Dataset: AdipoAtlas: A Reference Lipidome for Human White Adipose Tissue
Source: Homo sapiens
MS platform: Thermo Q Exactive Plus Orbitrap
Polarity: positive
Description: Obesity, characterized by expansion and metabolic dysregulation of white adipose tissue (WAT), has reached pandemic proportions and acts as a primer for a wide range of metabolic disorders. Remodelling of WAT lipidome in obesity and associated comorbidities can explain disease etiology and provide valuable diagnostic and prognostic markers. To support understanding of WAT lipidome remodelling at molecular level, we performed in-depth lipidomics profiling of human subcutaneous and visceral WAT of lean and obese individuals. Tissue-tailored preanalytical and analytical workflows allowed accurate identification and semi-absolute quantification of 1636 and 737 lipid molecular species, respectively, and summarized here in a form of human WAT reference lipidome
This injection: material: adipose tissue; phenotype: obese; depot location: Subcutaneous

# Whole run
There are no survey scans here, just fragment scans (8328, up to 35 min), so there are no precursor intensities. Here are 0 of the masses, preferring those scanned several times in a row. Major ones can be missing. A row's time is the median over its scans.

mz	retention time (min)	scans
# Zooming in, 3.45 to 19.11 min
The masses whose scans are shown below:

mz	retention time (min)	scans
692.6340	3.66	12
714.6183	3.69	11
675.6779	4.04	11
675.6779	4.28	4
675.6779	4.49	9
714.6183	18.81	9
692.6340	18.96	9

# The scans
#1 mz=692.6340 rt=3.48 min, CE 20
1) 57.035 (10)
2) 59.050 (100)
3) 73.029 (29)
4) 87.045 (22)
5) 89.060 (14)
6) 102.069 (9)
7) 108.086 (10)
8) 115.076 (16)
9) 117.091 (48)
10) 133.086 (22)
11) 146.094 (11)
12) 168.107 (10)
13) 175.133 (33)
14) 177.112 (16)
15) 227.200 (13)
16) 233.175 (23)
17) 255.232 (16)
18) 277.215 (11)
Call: Ion formula probably C47H82NO2+. Confidence 0.56.

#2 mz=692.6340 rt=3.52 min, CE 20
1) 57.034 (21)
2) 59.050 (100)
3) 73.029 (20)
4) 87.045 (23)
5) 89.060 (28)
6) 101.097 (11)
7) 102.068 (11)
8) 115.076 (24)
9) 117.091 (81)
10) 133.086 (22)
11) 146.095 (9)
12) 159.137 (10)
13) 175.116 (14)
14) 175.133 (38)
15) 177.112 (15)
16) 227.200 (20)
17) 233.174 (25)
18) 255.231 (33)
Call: Ion formula probably C47H82NO2+. This scan alone may not settle the call. Confidence 0.68.
Possible structures for C47H78O2 [M+NH4]+ (probability): CCCCCC=CCC=CCC=CCCCCC(=O)OC1CCC2(C)C(=CCC3C2CCC2(C)C(C(C)CCC(CC)C(C)C)CCC32)C1 0.06 | none of these 0.94

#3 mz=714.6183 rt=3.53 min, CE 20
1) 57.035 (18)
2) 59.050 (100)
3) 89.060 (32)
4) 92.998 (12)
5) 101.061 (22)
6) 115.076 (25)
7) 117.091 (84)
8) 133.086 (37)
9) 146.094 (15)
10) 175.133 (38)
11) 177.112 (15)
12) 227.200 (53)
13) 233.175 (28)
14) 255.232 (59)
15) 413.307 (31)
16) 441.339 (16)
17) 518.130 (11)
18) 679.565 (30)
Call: Ion formula probably C47H81NNaO2+. This ion alone may not settle the call. Confidence 0.55.

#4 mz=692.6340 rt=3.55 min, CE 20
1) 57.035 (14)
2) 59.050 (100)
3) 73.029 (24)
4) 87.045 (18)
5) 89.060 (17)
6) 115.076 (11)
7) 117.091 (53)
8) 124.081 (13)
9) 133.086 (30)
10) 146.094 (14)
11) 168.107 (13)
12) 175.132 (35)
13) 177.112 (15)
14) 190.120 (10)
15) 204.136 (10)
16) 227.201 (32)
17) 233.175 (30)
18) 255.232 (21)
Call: Ion formula probably C47H82NO2+. This scan alone may not settle the call. Confidence 0.69.

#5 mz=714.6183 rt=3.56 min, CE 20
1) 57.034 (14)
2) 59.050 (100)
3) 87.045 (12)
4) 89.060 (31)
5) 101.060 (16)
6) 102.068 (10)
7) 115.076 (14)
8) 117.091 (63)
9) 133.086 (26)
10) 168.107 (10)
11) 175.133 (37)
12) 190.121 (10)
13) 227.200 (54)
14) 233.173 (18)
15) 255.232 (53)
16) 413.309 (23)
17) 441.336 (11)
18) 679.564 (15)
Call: Ion formula probably C47H81NNaO2+. This ion alone may not settle the call. Confidence 0.61.

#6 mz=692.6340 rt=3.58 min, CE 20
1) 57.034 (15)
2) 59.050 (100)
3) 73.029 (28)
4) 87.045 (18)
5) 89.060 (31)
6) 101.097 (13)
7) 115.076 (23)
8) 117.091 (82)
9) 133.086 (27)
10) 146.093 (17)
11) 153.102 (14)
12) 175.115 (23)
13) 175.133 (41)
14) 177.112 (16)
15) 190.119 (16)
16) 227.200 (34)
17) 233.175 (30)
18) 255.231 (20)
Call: Ion formula probably C47H82NO2+. This scan alone may not settle the call. Confidence 0.69.
Possible structures for C47H78O2 [M+NH4]+ (probability): CCCCCC=CCC=CCC=CCCCCC(=O)OC1CCC2(C)C(=CCC3C2CCC2(C)C(C(C)CCC(CC)C(C)C)CCC32)C1 0.06 | none of these 0.94

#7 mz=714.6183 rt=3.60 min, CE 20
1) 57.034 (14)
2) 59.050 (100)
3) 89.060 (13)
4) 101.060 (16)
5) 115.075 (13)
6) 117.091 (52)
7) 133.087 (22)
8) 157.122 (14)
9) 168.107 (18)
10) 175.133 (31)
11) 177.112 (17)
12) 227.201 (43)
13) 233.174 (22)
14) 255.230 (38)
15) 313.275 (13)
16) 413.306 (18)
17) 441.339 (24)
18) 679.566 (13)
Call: Ion formula probably C47H81NNaO2+. This ion alone may not settle the call. Confidence 0.61.

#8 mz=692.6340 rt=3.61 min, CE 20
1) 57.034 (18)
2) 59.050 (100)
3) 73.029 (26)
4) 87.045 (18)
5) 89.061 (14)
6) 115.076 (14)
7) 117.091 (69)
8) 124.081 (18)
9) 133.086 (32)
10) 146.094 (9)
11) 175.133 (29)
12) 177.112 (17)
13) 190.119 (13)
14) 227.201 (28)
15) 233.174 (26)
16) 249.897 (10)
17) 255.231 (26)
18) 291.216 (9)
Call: Peaks explained: 255.231 C16H31O2+, 227.201 C14H27O2+, 117.091 C6H13O2+, 87.045 C4H7O2+, 73.029 C3H5O2+, 59.050 C3H7O+. Ion formula probably C47H82NO2+. Confidence 0.56.
Possible structures for C47H78O2 [M+NH4]+ (probability): CCCCCC=CCC=CCC=CCCCCC(=O)OC1CCC2(C)C(=CCC3C2CCC2(C)C(C(C)CCC(CC)C(C)C)CCC32)C1 0.06 | CCCCCC=CCC=CCC=CCC=CCCCC(=O)OC1CCC2(C)C(CCC3C2CCC2(C)C(C(C)CCCC(C)C)CCC32)C1 0.05 | none of these 0.89

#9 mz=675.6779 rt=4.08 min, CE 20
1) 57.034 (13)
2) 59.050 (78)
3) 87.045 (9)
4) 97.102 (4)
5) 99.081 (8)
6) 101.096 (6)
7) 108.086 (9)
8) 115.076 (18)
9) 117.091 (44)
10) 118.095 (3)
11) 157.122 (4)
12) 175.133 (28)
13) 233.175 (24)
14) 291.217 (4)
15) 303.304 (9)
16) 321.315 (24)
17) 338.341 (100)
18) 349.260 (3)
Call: The ion is C44H87N2O2+. Confidence 0.99.

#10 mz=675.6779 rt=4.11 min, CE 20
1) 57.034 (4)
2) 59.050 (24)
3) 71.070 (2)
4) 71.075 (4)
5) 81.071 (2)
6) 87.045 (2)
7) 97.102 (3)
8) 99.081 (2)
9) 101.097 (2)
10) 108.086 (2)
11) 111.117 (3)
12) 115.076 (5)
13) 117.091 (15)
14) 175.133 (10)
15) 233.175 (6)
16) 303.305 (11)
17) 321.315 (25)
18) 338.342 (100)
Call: The ion is C44H87N2O2+. Confidence 0.99.

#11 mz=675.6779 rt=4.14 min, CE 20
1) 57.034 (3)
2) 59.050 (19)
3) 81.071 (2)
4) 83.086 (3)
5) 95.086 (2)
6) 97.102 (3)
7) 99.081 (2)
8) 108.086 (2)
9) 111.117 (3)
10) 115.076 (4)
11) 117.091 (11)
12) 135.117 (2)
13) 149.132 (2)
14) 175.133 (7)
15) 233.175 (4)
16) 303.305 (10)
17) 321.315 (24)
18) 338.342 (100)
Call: The ion is C44H87N2O2+. Confidence 0.98.

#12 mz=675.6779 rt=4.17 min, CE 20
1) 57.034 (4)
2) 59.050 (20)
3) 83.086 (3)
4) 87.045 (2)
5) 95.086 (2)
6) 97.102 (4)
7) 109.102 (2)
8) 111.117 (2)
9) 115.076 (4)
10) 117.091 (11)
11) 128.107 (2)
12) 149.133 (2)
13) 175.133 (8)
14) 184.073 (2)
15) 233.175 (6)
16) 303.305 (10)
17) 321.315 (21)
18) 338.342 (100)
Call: The ion is C44H87N2O2+. Confidence 0.98.

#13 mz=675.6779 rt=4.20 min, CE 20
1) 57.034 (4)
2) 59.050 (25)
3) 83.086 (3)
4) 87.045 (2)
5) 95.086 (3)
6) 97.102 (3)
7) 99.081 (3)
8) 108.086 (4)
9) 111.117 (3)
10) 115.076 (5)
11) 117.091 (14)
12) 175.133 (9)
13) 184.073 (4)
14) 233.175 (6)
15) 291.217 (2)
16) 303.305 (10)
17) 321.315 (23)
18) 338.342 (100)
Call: The ion is C44H87N2O2+. Confidence 0.99.

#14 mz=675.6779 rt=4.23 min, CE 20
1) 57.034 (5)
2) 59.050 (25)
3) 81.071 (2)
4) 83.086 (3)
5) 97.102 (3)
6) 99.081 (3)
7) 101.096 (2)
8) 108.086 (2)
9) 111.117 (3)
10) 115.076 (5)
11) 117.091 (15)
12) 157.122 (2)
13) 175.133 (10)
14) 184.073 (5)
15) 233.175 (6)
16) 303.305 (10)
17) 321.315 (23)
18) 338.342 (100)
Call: The ion is C44H87N2O2+. Confidence 0.99.

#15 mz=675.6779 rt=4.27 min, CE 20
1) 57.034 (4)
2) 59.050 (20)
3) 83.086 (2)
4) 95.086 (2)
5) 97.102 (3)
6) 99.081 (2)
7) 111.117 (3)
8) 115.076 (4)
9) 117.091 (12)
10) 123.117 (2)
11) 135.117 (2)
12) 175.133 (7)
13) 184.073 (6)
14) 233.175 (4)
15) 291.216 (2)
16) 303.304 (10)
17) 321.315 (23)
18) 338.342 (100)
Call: The ion is C44H87N2O2+. Confidence 0.98.

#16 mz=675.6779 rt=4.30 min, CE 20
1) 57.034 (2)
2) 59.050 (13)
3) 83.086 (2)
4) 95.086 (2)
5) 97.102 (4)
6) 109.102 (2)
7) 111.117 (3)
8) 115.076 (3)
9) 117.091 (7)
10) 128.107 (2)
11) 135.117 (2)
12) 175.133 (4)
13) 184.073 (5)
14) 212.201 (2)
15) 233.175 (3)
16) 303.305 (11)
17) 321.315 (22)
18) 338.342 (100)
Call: Peaks explained: 338.342 C22H44NO+, 321.315 C22H41O+, 303.305 C22H39+, 117.091 C6H13O2+, 59.050 C3H7O+. The ion is C44H87N2O2+. Confidence 0.98.

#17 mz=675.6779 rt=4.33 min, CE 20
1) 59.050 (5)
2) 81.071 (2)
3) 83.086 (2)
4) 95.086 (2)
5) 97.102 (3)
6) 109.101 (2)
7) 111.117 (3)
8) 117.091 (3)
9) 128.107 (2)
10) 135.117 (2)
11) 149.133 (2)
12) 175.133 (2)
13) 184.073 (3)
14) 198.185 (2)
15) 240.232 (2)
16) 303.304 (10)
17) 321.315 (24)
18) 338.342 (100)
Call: Assigned ions: 338.342 C22H44NO+, 321.315 C22H41O+. The ion is C44H87N2O2+. Confidence 0.98.

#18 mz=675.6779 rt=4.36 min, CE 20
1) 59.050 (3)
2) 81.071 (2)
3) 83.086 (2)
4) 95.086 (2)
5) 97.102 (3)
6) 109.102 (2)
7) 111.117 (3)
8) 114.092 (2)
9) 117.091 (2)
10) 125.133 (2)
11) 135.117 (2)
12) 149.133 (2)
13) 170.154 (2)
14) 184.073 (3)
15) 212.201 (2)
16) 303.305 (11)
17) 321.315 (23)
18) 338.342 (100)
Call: The ion is C44H87N2O2+. Confidence 0.98.

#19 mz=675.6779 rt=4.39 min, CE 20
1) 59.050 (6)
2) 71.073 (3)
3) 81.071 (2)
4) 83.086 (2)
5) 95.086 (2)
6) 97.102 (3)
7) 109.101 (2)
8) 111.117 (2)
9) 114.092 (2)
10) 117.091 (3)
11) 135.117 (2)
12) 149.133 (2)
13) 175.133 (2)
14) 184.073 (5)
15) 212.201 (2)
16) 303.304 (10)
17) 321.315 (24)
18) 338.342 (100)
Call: The ion is C44H87N2O2+. Confidence 0.98.

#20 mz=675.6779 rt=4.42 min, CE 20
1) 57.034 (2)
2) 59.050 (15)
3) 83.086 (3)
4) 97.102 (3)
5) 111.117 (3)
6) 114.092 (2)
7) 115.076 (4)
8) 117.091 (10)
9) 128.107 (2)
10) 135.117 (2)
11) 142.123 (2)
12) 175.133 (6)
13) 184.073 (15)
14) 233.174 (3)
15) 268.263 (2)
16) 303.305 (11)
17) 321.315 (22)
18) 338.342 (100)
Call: The ion is C44H87N2O2+. Confidence 0.98.

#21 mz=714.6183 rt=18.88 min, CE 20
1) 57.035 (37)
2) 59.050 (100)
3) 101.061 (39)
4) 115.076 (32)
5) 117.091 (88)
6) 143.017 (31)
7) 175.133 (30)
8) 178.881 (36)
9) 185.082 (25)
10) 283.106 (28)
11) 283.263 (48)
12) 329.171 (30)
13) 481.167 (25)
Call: Ion formula probably C47H81NNaO2+. This ion alone may not settle the call. Confidence 0.52.

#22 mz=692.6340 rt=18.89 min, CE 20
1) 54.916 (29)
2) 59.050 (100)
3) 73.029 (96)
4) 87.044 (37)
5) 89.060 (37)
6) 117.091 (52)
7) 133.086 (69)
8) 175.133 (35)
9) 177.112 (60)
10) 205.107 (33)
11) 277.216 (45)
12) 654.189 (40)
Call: Fragments: 277.216 C18H29O2+, 117.091 C6H13O2+, 87.044 C4H7O2+, 73.029 C3H5O2+, 59.050 C3H7O+. Ion C47H82NO2+, likely [M+NH4]+ of C47H78O2; structure open. Confidence 0.73.

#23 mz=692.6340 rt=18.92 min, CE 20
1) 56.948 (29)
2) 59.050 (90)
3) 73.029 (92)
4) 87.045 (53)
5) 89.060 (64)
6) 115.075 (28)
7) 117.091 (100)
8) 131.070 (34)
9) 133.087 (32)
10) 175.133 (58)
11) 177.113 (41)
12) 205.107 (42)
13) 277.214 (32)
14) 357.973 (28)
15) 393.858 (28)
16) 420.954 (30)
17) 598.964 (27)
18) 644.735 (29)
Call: Likely the lipid CE 20:3 (C47H78O2, [M+NH4]+). This scan alone may not settle the call. Confidence 0.71.

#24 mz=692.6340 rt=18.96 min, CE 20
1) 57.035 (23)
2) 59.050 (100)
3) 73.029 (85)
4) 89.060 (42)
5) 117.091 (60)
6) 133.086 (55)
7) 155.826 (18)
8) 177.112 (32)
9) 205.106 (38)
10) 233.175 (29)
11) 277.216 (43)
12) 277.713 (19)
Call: Ion formula probably C47H82NO2+. Confidence 0.56.
Possible structures for C47H78O2 [M+NH4]+ (probability): CCCCCC=CCC=CCC=CCCCCC(=O)OC1CCC2(C)C(=CCC3C2CCC2(C)C(C(C)CCC(CC)C(C)C)CCC32)C1 0.06 | CCCCCC=CCC=CCC=CCC=CCCCC(=O)OC1CCC2(C)C(CCC3C2CCC2(C)C(C(C)CCCC(C)C)CCC32)C1 0.05 | none of these 0.89

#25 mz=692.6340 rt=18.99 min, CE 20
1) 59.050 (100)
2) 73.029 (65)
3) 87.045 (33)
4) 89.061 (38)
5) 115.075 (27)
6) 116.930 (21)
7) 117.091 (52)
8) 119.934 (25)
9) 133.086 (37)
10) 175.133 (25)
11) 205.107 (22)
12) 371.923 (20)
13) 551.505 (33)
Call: Ion formula probably C47H82NO2+. This scan alone may not settle the call. Confidence 0.69.

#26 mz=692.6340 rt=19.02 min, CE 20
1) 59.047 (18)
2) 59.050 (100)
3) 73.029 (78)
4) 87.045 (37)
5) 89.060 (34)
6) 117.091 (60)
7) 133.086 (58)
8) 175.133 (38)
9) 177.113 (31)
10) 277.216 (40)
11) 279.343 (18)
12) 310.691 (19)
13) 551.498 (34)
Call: Ion formula probably C47H82NO2+. This scan alone may not settle the call. Confidence 0.69.

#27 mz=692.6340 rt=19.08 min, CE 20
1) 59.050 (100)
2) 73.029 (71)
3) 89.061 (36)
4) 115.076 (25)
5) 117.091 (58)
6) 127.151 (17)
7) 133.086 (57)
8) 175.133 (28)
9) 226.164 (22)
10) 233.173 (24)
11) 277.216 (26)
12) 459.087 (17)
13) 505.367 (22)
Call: Ion formula probably C47H82NO2+. Confidence 0.56.
Possible structures for C47H78O2 [M+NH4]+ (probability): CCCCCC=CCC=CCC=CCCCCC(=O)OC1CCC2(C)C(=CCC3C2CCC2(C)C(C(C)CCC(CC)C(C)C)CCC32)C1 0.06 | CCCCCC=CCC=CCC=CCC=CCCCC(=O)OC1CCC2(C)C(CCC3C2CCC2(C)C(C(C)CCCC(C)C)CCC32)C1 0.05 | none of these 0.89

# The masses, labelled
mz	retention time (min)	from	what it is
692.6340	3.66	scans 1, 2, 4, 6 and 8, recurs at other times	tentatively C47H82NO2+ (perhaps background, or a peak's tail)
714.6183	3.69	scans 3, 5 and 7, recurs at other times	tentatively C47H81NNaO2+ (perhaps background, or a peak's tail)
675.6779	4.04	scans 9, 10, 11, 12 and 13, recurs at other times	C44H87N2O2+ (perhaps background, or a peak's tail)
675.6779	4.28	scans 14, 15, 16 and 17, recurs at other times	C44H87N2O2+ (perhaps background, or a peak's tail)
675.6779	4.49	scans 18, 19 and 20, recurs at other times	C44H87N2O2+ (perhaps background, or a peak's tail)
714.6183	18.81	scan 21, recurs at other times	tentatively C47H81NNaO2+ (perhaps background, or a peak's tail)
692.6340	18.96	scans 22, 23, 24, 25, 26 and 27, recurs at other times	likely CE 20:3, C47H78O2 [M+NH4]+ (perhaps background, or a peak's tail)